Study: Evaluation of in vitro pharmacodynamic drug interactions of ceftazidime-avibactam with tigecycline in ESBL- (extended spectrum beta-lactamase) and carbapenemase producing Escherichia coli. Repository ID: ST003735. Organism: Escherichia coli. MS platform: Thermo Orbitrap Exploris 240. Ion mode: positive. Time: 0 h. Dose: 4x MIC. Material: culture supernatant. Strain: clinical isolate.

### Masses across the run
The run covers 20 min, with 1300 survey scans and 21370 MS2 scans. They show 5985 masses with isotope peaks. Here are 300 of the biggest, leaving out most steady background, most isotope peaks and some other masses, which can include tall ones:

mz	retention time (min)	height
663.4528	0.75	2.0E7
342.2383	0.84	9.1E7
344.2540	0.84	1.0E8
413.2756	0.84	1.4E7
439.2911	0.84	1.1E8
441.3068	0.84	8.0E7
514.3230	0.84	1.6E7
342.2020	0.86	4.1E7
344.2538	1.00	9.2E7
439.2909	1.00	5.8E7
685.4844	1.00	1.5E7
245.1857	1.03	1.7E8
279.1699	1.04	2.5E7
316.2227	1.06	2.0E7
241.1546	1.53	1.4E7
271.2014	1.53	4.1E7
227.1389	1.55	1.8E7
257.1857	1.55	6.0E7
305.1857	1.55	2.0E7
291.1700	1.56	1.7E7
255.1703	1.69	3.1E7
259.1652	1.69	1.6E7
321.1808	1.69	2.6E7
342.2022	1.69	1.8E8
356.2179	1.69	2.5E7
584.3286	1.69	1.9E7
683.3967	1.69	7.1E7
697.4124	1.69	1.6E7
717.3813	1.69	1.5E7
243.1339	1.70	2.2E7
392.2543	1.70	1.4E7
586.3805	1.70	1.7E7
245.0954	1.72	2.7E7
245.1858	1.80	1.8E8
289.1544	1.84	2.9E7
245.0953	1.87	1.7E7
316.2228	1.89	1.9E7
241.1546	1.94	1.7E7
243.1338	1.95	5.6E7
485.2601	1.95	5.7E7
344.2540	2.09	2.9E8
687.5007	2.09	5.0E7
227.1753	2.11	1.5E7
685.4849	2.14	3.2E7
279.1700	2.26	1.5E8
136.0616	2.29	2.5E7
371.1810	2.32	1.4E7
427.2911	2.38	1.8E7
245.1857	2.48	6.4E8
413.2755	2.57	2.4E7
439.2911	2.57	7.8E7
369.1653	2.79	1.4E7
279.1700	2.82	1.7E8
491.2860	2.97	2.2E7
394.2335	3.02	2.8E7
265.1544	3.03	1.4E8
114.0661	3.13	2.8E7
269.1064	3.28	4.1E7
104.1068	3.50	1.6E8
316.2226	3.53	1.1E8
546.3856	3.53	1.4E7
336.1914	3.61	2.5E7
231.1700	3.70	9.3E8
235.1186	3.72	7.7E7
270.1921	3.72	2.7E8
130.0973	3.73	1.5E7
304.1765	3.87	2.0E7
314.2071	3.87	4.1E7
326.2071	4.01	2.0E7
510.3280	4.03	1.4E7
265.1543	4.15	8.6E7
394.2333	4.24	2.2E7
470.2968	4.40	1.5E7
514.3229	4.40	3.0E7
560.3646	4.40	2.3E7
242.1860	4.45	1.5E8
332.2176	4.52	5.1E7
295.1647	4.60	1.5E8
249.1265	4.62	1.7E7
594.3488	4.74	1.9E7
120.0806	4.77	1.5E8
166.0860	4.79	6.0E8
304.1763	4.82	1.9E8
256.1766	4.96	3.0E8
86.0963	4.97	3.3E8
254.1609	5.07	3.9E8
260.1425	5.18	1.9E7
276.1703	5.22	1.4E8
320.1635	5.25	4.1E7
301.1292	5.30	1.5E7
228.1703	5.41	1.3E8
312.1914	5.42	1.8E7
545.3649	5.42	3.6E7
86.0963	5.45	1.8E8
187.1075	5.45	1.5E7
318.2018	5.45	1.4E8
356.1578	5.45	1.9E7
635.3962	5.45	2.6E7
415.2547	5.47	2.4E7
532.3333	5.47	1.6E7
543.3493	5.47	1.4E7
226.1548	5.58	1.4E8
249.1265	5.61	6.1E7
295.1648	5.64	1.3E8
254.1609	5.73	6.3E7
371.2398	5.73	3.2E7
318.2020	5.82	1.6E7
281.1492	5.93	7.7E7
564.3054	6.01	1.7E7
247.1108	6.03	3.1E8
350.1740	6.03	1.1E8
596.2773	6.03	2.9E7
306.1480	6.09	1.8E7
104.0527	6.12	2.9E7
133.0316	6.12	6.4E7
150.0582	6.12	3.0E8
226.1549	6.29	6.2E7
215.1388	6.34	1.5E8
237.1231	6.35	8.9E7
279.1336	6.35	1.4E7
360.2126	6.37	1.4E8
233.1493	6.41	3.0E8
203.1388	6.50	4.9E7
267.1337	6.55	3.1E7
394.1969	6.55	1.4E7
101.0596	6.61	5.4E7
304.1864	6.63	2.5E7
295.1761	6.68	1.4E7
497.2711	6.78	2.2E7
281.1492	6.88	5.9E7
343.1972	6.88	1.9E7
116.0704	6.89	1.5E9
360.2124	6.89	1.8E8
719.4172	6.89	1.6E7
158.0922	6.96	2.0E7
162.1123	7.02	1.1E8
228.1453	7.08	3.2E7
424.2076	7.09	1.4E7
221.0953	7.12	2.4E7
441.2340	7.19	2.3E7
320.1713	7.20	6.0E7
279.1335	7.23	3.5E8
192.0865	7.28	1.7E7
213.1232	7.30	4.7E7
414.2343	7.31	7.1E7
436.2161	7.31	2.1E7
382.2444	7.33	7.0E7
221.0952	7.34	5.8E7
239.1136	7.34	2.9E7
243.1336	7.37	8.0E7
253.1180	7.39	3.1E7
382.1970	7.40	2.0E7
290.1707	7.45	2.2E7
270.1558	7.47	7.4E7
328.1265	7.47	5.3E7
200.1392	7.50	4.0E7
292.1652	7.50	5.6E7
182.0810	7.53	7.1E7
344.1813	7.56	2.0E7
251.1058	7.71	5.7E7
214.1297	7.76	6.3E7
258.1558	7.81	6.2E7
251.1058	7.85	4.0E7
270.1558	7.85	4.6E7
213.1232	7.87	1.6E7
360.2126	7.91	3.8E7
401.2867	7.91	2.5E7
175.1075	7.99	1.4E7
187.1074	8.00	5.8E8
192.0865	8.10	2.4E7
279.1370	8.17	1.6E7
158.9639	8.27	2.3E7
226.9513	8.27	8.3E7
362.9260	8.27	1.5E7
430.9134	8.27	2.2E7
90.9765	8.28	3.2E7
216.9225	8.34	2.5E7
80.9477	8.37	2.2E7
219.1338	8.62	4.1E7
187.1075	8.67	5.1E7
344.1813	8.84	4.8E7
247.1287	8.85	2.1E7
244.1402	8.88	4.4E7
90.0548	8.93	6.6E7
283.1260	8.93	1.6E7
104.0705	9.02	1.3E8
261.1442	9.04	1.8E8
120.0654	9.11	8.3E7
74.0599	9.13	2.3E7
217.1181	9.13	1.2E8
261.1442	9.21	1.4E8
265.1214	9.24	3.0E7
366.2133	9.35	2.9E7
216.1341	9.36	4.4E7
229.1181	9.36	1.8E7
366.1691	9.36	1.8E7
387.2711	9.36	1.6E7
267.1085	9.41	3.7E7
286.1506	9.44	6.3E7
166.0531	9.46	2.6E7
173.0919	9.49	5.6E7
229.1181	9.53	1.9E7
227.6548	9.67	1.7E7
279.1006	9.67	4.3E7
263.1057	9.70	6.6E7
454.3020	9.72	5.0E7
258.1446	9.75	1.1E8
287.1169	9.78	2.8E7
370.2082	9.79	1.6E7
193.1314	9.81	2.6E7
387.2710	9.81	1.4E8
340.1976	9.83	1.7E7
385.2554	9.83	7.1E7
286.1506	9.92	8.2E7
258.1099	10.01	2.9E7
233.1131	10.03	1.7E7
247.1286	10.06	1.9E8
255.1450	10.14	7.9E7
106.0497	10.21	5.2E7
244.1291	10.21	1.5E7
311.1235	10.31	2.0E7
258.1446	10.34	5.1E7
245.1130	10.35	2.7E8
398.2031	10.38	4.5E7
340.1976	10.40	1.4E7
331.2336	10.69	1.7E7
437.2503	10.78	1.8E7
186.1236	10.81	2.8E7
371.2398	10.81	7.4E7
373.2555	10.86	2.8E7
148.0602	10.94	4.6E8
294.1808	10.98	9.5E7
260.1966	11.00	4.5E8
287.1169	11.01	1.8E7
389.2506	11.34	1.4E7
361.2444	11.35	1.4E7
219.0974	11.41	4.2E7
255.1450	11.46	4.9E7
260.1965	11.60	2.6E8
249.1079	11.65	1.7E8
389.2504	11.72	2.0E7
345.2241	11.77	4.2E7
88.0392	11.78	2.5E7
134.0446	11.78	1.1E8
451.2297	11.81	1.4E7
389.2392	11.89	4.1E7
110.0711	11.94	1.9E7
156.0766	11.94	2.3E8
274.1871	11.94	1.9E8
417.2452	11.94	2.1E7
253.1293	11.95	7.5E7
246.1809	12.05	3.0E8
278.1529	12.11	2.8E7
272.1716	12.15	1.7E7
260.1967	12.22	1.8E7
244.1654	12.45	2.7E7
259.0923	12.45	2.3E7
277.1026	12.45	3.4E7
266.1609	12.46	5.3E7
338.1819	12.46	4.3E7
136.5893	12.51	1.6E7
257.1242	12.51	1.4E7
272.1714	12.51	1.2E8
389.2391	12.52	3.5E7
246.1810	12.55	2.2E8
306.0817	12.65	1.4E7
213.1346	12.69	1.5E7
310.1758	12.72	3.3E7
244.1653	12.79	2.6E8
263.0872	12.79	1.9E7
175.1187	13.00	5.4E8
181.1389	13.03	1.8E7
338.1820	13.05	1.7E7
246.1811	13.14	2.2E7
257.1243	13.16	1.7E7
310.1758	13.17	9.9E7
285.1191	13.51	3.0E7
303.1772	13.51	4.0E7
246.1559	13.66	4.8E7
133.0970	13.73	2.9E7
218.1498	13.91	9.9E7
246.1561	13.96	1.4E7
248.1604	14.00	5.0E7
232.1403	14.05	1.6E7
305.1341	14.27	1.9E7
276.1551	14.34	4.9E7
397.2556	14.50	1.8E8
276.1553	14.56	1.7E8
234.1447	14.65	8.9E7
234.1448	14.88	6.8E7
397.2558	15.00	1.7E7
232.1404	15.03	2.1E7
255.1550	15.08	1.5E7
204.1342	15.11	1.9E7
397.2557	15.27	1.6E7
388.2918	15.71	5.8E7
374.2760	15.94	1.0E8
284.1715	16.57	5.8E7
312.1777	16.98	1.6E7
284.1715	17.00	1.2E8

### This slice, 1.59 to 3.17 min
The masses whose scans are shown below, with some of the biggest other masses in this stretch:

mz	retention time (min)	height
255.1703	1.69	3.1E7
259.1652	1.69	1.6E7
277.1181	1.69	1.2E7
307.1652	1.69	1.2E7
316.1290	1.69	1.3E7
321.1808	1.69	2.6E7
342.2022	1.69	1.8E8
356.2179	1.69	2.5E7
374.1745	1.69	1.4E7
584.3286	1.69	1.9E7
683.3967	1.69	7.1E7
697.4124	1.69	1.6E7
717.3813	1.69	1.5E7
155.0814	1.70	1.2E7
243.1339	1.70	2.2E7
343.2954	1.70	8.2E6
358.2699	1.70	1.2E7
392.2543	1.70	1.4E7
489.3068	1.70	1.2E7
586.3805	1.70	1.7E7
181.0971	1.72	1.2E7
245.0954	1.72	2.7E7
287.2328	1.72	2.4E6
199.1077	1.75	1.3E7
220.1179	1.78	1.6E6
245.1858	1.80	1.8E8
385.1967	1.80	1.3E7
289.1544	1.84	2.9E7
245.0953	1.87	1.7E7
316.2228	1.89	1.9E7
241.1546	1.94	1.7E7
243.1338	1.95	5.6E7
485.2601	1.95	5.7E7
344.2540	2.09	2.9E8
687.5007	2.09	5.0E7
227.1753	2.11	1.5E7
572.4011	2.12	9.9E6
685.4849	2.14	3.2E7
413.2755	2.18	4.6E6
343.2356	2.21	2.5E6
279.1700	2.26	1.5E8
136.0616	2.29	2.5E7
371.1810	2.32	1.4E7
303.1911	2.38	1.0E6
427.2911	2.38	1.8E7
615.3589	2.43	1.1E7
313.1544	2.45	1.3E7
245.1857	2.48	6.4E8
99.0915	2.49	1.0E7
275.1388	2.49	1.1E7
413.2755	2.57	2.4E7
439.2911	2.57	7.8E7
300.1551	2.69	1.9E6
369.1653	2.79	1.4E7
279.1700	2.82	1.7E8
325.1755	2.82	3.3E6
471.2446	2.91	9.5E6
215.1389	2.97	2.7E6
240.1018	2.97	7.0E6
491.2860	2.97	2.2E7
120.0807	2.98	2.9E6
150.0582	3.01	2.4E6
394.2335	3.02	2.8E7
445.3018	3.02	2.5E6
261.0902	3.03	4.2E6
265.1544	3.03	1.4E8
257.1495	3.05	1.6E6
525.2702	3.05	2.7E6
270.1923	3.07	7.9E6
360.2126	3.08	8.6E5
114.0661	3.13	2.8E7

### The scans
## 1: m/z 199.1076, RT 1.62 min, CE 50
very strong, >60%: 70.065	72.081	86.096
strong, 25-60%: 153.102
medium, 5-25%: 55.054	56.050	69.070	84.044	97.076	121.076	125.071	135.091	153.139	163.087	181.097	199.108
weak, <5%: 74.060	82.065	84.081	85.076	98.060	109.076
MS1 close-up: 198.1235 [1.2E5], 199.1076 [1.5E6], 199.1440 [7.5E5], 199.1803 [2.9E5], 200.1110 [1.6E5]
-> Likely formula C9H14N2O3 ([M+H]+, ion C9H15N2O3+). (p = 0.87).
Peaks: m/z 55.054 C4H7+ | m/z 56.050 C3H6N+ | m/z 69.070 C5H9+ | m/z 70.065 C4H8N+ | m/z 72.081 C4H10N+ | m/z 74.060 C3H8NO+ | m/z 84.044 C4H6NO+ | m/z 86.096 C5H12N+ | m/z 97.076 C5H9N2+ | m/z 121.076 C7H9N2+ | m/z 125.071 C6H9N2O+ | m/z 135.091 C8H11N2+ | m/z 153.102 C8H13N2O+ | m/z 163.087 C9H11N2O+ | m/z 181.097 C9H13N2O2+ | m/z 199.108 C9H15N2O3+ precursor

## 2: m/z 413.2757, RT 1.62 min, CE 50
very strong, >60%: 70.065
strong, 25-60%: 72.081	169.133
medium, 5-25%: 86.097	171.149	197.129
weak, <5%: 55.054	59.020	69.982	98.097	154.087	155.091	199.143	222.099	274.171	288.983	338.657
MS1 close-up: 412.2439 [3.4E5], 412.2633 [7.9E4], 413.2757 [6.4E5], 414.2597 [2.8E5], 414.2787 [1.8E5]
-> Likely formula C20H36N4O5 ([M+H]+, ion C20H37N4O5+). (p = 0.99).
Peaks: m/z 70.065 C4H8N+ | m/z 72.081 C4H10N+ | m/z 86.097 C5H12N+ | m/z 154.087 C8H12NO2+ | m/z 169.133 C9H17N2O+ | m/z 171.149 C9H19N2O+ | m/z 197.129 C10H17N2O2+
Candidates for C20H36N4O5 [M+H]+, with the chance of each: CC(C)C(NC(=O)C(NC(=O)C(NC(=O)C1CCCN1)C(C)C)C(C)C)C(=O)O (in silico), p=0.20 | something else, p=0.80

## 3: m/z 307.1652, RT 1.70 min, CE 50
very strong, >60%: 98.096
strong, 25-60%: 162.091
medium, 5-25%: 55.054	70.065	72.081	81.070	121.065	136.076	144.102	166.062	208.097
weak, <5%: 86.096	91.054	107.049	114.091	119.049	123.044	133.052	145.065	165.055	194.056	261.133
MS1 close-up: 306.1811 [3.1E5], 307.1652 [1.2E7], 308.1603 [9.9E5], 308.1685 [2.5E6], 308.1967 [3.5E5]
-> Likely formula C16H22N2O4 ([M+H]+, ion C16H23N2O4+). (p = 0.93).
Peaks: m/z 55.054 C4H7+ | m/z 70.065 C4H8N+ | m/z 72.081 C4H10N+ | m/z 81.070 C6H9+ | m/z 86.096 C5H12N+ | m/z 98.096 C6H12N+ | m/z 114.091 C6H12NO+ | m/z 119.049 C8H7O+ | m/z 121.065 C8H9O+ | m/z 123.044 C7H7O2+ | m/z 136.076 C8H10NO+ | m/z 144.102 C7H14NO2+ | m/z 162.091 C10H12NO+ | m/z 165.055 C9H9O3+ | m/z 208.097 C11H14NO3+

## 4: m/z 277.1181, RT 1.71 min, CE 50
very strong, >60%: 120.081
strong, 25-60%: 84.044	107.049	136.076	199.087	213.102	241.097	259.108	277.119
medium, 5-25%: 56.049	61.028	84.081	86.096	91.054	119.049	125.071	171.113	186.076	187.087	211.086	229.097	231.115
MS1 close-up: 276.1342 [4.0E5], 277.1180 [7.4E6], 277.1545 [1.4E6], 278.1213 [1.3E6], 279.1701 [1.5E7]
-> Composition C14H17N2O4+; not identified further. (p = 0.98).
Peaks: m/z 56.049 C3H6N+ | m/z 61.028 C2H5O2+ | m/z 84.044 C4H6NO+ | m/z 84.081 C5H10N+ | m/z 86.096 C5H12N+ | m/z 91.054 C7H7+ | m/z 107.049 C7H7O+ | m/z 119.049 C8H7O+ | m/z 120.081 C8H10N+ | m/z 125.071 C6H9N2O+ | m/z 136.076 C8H10NO+ | m/z 186.076 C8H12NO4+ | m/z 187.087 C11H11N2O+ | m/z 199.087 C12H11N2O+ | m/z 211.086 C13H11N2O+ | m/z 213.102 C13H13N2O+ | m/z 229.097 C13H13N2O2+ | m/z 241.097 C14H13N2O2+ | m/z 259.108 C14H15N2O3+ | m/z 277.119 C14H17N2O4+ precursor

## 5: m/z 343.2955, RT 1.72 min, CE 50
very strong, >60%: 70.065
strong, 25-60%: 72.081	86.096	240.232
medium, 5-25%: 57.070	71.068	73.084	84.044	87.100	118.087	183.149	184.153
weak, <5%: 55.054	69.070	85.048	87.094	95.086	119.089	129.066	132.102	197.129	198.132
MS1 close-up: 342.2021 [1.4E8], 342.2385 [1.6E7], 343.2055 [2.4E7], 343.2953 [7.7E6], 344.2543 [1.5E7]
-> Composition C19H39N2O3+; not identified further. (p = 0.93). Likely class: Carboxylic acids and derivatives.
Peaks: m/z 57.070 C4H9+ | m/z 70.065 C4H8N+ | m/z 72.081 C4H10N+ | m/z 84.044 C4H6NO+ | m/z 86.096 C5H12N+ | m/z 118.087 C5H12NO2+ | m/z 183.149 C10H19N2O+ | m/z 240.232 C15H30NO+

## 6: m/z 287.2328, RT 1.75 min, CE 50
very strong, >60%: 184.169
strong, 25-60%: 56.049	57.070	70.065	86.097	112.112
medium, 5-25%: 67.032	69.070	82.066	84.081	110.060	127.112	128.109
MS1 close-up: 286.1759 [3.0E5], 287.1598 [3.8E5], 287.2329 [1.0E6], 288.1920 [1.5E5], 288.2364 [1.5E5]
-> Level 4: C15H30N2O3 | [M+H]+.
Peaks: m/z 56.049 C3H6N+ | m/z 57.070 C4H9+ | m/z 69.070 C5H9+ | m/z 70.065 C4H8N+ | m/z 82.066 C5H8N+ | m/z 84.081 C5H10N+ | m/z 86.097 C5H12N+ | m/z 110.060 C6H8NO+ | m/z 112.112 C7H14N+ | m/z 127.112 C8H15O+ | m/z 184.169 C11H22NO+

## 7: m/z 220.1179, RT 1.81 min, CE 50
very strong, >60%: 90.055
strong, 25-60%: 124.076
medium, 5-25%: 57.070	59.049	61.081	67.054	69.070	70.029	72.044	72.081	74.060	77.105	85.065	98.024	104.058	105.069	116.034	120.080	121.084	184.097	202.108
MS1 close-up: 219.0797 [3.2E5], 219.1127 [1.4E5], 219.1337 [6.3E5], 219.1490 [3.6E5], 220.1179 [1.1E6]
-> Level 3: C9H17NO5 | [M+H]+ | pantothenic acid or isomer | CC(C)(CO)C(O)C(=O)NCCC(=O)O.
Peaks: m/z 57.070 C4H9+ | m/z 59.049 C3H7O+ | m/z 67.054 C5H7+ | m/z 69.070 C5H9+ | m/z 70.029 C3H4NO+ | m/z 72.044 C3H6NO+ | m/z 85.065 C5H9O+ | m/z 90.055 C3H8NO2+ | m/z 98.024 C4H4NO2+ | m/z 116.034 C4H6NO3+ | m/z 124.076 C7H10NO+ | m/z 184.097 C9H14NO3+ | m/z 202.108 C9H16NO4+

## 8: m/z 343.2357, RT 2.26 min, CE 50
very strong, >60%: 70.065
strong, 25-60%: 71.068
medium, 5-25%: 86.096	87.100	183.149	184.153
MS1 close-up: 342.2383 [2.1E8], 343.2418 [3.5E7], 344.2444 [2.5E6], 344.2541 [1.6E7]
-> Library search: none. Formula: undetermined. Low-mass fragments fit 86.096 C5H12N+, 70.065 C4H8N+. The spectrum may be mixed.

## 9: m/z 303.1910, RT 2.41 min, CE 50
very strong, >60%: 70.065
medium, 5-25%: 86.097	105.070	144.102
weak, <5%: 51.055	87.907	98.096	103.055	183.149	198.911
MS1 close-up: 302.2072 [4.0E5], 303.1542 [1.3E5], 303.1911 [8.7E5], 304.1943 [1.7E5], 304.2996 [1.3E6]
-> Likely formula C14H26N2O5 ([M+H]+, ion C14H27N2O5+). (p = 0.97).
Peaks: m/z 70.065 C4H8N+ | m/z 86.097 C5H12N+ | m/z 105.070 C8H9+ | m/z 144.102 C7H14NO2+ | m/z 183.149 C10H19N2O+

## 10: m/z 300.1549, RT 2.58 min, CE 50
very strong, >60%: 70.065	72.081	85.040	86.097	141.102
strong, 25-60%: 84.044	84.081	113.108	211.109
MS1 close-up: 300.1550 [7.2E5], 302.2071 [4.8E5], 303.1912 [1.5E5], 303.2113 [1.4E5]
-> Best ion formula, uncertain: C13H22N3O5+. (p = 0.59).
Peaks: m/z 70.065 C4H8N+ | m/z 72.081 C4H10N+ | m/z 84.044 C4H6NO+ | m/z 84.081 C5H10N+ | m/z 85.040 C3H5N2O+ | m/z 86.097 C5H12N+ | m/z 113.108 C6H13N2+ | m/z 141.102 C7H13N2O+

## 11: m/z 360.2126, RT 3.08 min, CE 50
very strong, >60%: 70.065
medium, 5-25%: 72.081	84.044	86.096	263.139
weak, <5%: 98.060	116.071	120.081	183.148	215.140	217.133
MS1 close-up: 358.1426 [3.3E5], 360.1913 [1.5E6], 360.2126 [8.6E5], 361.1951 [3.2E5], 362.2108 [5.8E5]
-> Likely formula C16H29N3O6 ([M+H]+, ion C16H30N3O6+). (p = 0.92).
Peaks: m/z 70.065 C4H8N+ | m/z 72.081 C4H10N+ | m/z 84.044 C4H6NO+ | m/z 86.096 C5H12N+ | m/z 98.060 C5H8NO+ | m/z 263.139 C14H19N2O3+

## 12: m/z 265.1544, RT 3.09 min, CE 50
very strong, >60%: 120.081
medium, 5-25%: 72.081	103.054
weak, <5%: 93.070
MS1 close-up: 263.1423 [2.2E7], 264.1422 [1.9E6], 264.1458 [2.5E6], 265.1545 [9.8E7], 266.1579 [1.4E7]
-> Composition C14H21N2O3+; not identified further. (p = 1.00). Likely class: Carboxylic acids and derivatives.
Peaks: m/z 72.081 C4H10N+ | m/z 103.054 C8H7+ | m/z 120.081 C8H10N+

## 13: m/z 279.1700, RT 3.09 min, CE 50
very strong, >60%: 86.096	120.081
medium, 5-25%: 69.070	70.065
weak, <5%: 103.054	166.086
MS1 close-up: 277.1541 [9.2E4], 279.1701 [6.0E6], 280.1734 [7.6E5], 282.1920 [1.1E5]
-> Putatively H-Leu-Phe-OH (C15H22N2O3, [M+H]+): CC(C)CC(N)C(=O)NC(Cc1ccccc1)C(=O)O No standard was run, so an isomer is possible.
Peaks: m/z 69.070 C5H9+ | m/z 70.065 C4H8N+ | m/z 86.096 C5H12N+ | m/z 120.081 C8H10N+ | m/z 166.086 C9H12NO2+

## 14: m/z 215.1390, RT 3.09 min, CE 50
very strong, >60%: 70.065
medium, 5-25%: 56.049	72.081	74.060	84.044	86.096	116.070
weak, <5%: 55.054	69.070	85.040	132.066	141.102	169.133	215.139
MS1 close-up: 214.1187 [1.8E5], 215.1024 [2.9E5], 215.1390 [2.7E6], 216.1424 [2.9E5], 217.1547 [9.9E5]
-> Tentative: H-Pro-Val-OH (C10H18N2O3, [M+H]+), CC(C)C(NC(=O)C1CCCN1)C(=O)O, or a close isomer.
Peaks: m/z 55.054 C4H7+ | m/z 69.070 C5H9+ | m/z 70.065 C4H8N+ | m/z 72.081 C4H10N+ | m/z 74.060 C3H8NO+ | m/z 84.044 C4H6NO+ | m/z 86.096 C5H12N+ | m/z 116.070 C5H10NO2+ | m/z 169.133 C9H17N2O+ | m/z 215.139 C10H19N2O3+ precursor

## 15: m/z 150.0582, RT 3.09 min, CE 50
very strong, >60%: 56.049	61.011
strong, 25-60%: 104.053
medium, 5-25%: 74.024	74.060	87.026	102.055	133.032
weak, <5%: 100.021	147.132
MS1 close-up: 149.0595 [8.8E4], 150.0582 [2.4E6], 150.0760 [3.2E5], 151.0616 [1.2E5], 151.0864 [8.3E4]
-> Level 2: Methionine | C5H11NO2S | [M+H]+ | OC(=O)C(N)CCSC.
Peaks: m/z 56.049 C3H6N+ | m/z 61.011 C2H5S+ | m/z 74.024 C2H4NO2+ | m/z 74.060 C3H8NO+ | m/z 87.026 C4H7S+ | m/z 102.055 C4H8NO2+ | m/z 104.053 C4H10NS+ | m/z 133.032 C5H9O2S+

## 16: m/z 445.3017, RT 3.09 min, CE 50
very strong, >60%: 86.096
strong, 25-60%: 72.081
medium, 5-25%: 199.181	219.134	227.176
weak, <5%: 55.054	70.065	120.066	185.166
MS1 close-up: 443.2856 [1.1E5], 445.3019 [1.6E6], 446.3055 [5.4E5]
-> Likely formula C21H40N4O6 ([M+H]+, ion C21H41N4O6+). (p = 0.99).
Peaks: m/z 55.054 C4H7+ | m/z 72.081 C4H10N+ | m/z 86.096 C5H12N+ | m/z 199.181 C11H23N2O+ | m/z 219.134 C9H19N2O4+ | m/z 227.176 C12H23N2O2+

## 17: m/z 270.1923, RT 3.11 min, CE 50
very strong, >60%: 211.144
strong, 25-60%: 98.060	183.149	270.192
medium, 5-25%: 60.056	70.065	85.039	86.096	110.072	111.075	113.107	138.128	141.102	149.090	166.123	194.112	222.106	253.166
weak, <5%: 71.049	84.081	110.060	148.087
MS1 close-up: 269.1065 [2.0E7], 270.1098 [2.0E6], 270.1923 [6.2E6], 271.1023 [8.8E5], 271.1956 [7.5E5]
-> Likely formula C12H23N5O2 ([M+H]+, ion C12H24N5O2+). (p = 0.97).
Peaks: m/z 70.065 C4H8N+ | m/z 71.049 C4H7O+ | m/z 84.081 C5H10N+ | m/z 85.039 C3H5N2O+ | m/z 86.096 C5H12N+ | m/z 98.060 C5H8NO+ | m/z 110.060 C6H8NO+ | m/z 110.072 C5H8N3+ | m/z 113.107 C6H13N2+ | m/z 138.128 C9H16N+ | m/z 141.102 C7H13N2O+ | m/z 148.087 C8H10N3+ | m/z 166.123 C10H16NO+ | m/z 183.149 C10H19N2O+ | m/z 211.144 C11H19N2O2+ | m/z 253.166 C12H21N4O2+ | m/z 270.192 C12H24N5O2+ precursor
Candidates for C12H23N5O2 [M+H]+, with the chance of each: cyclo(L-Leu-Arg), CC(C)CC1NC(=O)C(CCCNC(=N)N)NC1=O, p=0.44 | CCC(C)C1NC(=O)C(CCCNC(=N)N)NC1=O (in silico), p=0.07 | something else, p=0.49

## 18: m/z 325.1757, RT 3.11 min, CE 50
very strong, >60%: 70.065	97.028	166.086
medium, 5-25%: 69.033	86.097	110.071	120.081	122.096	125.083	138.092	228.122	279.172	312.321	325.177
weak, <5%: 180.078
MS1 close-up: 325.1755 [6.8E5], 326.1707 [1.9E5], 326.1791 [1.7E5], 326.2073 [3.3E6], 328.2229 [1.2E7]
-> Likely formula C16H24N2O5 ([M+H]+, ion C16H25N2O5+). (p = 0.78).
Peaks: m/z 69.033 C4H5O+ | m/z 70.065 C4H8N+ | m/z 86.097 C5H12N+ | m/z 97.028 C5H5O2+ | m/z 120.081 C8H10N+ | m/z 122.096 C8H12N+ | m/z 138.092 C8H12NO+ | m/z 166.086 C9H12NO2+ | m/z 228.122 C11H18NO4+ | m/z 325.177 C16H25N2O5+ precursor

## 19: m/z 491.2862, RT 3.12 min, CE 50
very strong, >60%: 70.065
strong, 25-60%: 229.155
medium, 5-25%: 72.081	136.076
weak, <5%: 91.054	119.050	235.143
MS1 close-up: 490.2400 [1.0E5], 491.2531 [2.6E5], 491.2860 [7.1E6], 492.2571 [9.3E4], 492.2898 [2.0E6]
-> Composition C25H39N4O6+; not identified further. (p = 1.00).
Peaks: m/z 70.065 C4H8N+ | m/z 72.081 C4H10N+ | m/z 136.076 C8H10NO+ | m/z 229.155 C11H21N2O3+

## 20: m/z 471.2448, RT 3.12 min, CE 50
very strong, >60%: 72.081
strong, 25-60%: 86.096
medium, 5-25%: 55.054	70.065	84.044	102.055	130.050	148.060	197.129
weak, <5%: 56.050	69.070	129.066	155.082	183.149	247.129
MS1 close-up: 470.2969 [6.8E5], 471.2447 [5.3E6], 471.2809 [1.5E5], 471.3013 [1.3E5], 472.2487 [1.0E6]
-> Composition C21H35N4O8+; not identified further. (p = 0.90).
Peaks: m/z 55.054 C4H7+ | m/z 70.065 C4H8N+ | m/z 72.081 C4H10N+ | m/z 84.044 C4H6NO+ | m/z 86.096 C5H12N+ | m/z 102.055 C4H8NO2+ | m/z 130.050 C5H8NO3+ | m/z 148.060 C5H10NO4+ | m/z 197.129 C10H17N2O2+

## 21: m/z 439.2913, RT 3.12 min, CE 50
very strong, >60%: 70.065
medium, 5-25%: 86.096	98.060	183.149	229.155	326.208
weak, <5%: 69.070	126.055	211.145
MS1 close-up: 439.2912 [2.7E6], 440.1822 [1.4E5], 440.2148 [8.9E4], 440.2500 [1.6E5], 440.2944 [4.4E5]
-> Likely formula C22H38N4O5 ([M+H]+, ion C22H39N4O5+). (p = 0.99). Likely class: Polypeptides.
Peaks: m/z 70.065 C4H8N+ | m/z 86.096 C5H12N+ | m/z 98.060 C5H8NO+ | m/z 183.149 C10H19N2O+ | m/z 229.155 C11H21N2O3+ | m/z 326.208 C16H28N3O4+
Candidates for C22H38N4O5 [M+H]+, with the chance of each: CC(C)CC(N)C(=O)N1CCCC1C(=O)N1CCCC1C(=O)NC(CC(C)C)C(=O)O, p=0.04 | CCC(C)C(NC(=O)C1CCCN1C(=O)C1CCCN1C(=O)C(N)CC(C)C)C(=O)O (in silico), p=0.04 | CCC(C)C(N)C(=O)N1CCCC1C(=O)N1CCCC1C(=O)NC(C(=O)O)C(C)CC (in silico), p=0.03 | CCC(C)C(N)C(=O)N1CCCC1C(=O)N1CCCC1C(=O)NC(CC(C)C)C(=O)O (in silico), p=0.03 | something else, p=0.86

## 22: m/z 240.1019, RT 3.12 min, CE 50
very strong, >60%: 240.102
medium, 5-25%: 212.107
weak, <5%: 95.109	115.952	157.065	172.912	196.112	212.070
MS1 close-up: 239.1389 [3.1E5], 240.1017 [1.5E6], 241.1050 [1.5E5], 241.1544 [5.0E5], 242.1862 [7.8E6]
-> Best ion formula, uncertain: C15H14NO2+. (p = 0.77).
Peaks: m/z 157.065 C11H9O+ | m/z 196.112 C14H14N+ | m/z 212.070 C13H10NO2+ | m/z 212.107 C14H14NO+ | m/z 240.102 C15H14NO2+ precursor

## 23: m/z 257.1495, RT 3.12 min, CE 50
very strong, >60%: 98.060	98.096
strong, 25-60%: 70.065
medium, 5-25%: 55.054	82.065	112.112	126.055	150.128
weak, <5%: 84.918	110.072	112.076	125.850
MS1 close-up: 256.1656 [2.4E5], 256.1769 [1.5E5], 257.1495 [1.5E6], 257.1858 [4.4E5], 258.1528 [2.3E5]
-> Composition C12H21N2O4+; not identified further. (p = 0.90).
Peaks: m/z 55.054 C4H7+ | m/z 70.065 C4H8N+ | m/z 82.065 C5H8N+ | m/z 98.060 C5H8NO+ | m/z 98.096 C6H12N+ | m/z 112.076 C6H10NO+ | m/z 112.112 C7H14N+ | m/z 126.055 C6H8NO2+ | m/z 150.128 C10H16N+
Candidates for C12H20N2O4 [M+H]+, with the chance of each: CCC(C)C(NC(=O)C1CCCN1C=O)C(=O)O (in silico), p=0.06 | CC(C)CC(NC(=O)C1CCCN1C=O)C(=O)O (in silico), p=0.04 | something else, p=0.90

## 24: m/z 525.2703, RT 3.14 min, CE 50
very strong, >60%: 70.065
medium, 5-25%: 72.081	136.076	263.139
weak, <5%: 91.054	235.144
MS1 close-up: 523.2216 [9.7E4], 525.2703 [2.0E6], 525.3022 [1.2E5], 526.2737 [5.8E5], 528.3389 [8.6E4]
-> Composition C28H37N4O6+; not identified further. (p = 0.97).
Peaks: m/z 70.065 C4H8N+ | m/z 72.081 C4H10N+ | m/z 136.076 C8H10NO+ | m/z 263.139 C14H19N2O3+
Candidates, with the chance of each: CC(C)C(NC(=O)C(N)Cc1ccc(O)cc1)C(=O)N1CCCC1C(=O)NC(Cc1ccccc1)C(=O)O as [M+H]+ (in silico), p=0.08 | Prolylyphenylalanine, O=C(O)C(Cc1ccccc1)NC(=O)C1CCCN1 as [2M+H]+, p=0.04 | something else, p=0.88

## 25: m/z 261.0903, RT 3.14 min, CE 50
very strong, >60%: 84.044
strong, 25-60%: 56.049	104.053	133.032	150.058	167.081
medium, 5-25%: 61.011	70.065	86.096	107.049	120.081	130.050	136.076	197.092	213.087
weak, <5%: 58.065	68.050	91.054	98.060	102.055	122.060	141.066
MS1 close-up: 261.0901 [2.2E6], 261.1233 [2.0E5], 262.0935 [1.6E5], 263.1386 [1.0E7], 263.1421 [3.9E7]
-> C10H16N2O4S, [M+H]+: PyroGlu-Met or an isomer (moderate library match). CSCCC(NC(=O)C1CCC(=O)N1)C(=O)O.
Peaks: m/z 84.044 C4H6NO+ | m/z 86.096 C5H12N+ | m/z 102.055 C4H8NO2+ | m/z 104.053 C4H10NS+ | m/z 120.081 C8H10N+ | m/z 122.060 C7H8NO+ | m/z 130.050 C5H8NO3+ | m/z 133.032 C5H9O2S+ | m/z 150.058 C5H12NO2S+ | m/z 167.081 C8H11N2O2+ | m/z 197.092 C9H13N2O3+ | m/z 213.087 C9H13N2O4+

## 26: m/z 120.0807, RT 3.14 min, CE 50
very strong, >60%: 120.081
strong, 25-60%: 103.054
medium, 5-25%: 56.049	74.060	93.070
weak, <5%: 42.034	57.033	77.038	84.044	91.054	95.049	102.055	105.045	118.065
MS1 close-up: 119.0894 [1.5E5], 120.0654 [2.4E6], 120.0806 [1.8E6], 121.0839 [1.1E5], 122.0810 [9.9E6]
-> Composition C8H10N+; not identified further. Possibly formed in the source. (p = 1.00).
Peaks: m/z 56.049 C3H6N+ | m/z 77.038 C6H5+ | m/z 91.054 C7H7+ | m/z 93.070 C7H9+ | m/z 103.054 C8H7+ | m/z 120.081 C8H10N+ precursor

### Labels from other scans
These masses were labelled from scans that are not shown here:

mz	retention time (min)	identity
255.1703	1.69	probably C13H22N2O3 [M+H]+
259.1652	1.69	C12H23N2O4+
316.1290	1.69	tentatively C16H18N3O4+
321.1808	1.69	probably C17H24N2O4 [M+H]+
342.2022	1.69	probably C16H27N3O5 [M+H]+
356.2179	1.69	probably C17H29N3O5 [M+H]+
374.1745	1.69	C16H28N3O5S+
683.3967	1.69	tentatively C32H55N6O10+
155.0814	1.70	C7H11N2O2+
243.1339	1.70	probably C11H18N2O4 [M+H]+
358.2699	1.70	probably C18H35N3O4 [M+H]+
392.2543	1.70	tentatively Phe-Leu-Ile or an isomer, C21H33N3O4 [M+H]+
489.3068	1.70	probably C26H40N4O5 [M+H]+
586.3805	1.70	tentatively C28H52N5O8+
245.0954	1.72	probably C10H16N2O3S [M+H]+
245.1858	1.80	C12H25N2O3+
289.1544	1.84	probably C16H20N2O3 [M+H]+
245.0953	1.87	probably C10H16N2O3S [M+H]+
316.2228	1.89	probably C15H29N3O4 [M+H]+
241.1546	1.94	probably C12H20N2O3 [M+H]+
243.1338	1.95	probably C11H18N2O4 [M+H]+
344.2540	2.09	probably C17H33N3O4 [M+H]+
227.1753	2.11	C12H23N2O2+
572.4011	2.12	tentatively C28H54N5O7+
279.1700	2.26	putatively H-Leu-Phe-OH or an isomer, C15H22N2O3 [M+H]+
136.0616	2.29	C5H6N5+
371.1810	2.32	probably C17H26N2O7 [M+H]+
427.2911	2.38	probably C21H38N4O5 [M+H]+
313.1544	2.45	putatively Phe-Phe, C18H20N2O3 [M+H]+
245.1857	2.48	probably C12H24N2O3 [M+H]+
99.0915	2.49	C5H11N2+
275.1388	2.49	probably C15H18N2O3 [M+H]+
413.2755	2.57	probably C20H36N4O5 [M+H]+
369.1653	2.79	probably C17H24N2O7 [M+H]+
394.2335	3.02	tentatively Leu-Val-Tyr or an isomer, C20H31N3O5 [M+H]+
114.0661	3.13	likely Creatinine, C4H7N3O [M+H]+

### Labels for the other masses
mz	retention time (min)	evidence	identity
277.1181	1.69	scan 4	C14H17N2O4+
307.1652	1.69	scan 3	probably C16H22N2O4 [M+H]+
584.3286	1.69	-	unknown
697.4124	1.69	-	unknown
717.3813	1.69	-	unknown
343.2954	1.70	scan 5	C19H39N2O3+
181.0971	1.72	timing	probably [M+H-H2O]+ of the molecule that gives 199.1077 (C9H14N2O3)
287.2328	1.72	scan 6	probably C15H30N2O3 [M+H]+
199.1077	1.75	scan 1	probably C9H14N2O3 [M+H]+
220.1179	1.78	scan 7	tentatively pantothenic acid or an isomer, C9H17NO5 [M+H]+
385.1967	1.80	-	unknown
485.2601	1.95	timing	probably [2M+H]+ of the molecule that gives 243.1338 (C11H18N2O4)
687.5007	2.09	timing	probably [2M+H]+ of the molecule that gives 344.2540 (C17H33N3O4)
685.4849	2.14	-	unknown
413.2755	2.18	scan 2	probably C20H36N4O5 [M+H]+
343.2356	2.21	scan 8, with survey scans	probably an isotope peak of 342.2383
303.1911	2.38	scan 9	probably C14H26N2O5 [M+H]+
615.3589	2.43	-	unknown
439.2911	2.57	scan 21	probably C22H38N4O5 [M+H]+
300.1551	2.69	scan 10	tentatively C13H22N3O5+
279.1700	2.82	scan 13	putatively H-Leu-Phe-OH or an isomer, C15H22N2O3 [M+H]+
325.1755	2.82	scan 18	probably C16H24N2O5 [M+H]+
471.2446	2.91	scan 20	C21H35N4O8+
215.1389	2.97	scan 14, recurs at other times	tentatively H-Pro-Val-OH or an isomer, C10H18N2O3 [M+H]+ (perhaps background, or a peak's tail)
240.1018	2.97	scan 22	tentatively C15H14NO2+
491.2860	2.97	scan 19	C25H39N4O6+
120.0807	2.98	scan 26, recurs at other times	C8H10N+ (perhaps background, or a peak's tail)
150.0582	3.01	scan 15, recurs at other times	putatively Methionine, C5H11NO2S [M+H]+ (perhaps background, or a peak's tail)
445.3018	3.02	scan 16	probably C21H40N4O6 [M+H]+
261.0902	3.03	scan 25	tentatively PyroGlu-Met or an isomer, C10H16N2O4S [M+H]+
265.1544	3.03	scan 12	C14H21N2O3+
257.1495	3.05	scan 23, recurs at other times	C12H21N2O4+ (perhaps background, or a peak's tail)
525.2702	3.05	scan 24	C28H37N4O6+
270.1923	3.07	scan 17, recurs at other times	probably C12H23N5O2 [M+H]+ (perhaps background, or a peak's tail)
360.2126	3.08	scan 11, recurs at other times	probably C16H29N3O6 [M+H]+ (perhaps background, or a peak's tail)

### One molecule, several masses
- At 1.75 min, 2 masses probably come from one molecule, C9H14N2O3: 199.1077 [M+H]+ and 181.0971 [M+H-H2O]+.
- At 1.95 min, 2 masses probably come from one molecule, C11H18N2O4: 243.1338 [M+H]+ and 485.2601 [2M+H]+.
- At 2.09 min, 2 masses probably come from one molecule, C17H33N3O4: 344.2540 [M+H]+ and 687.5007 [2M+H]+.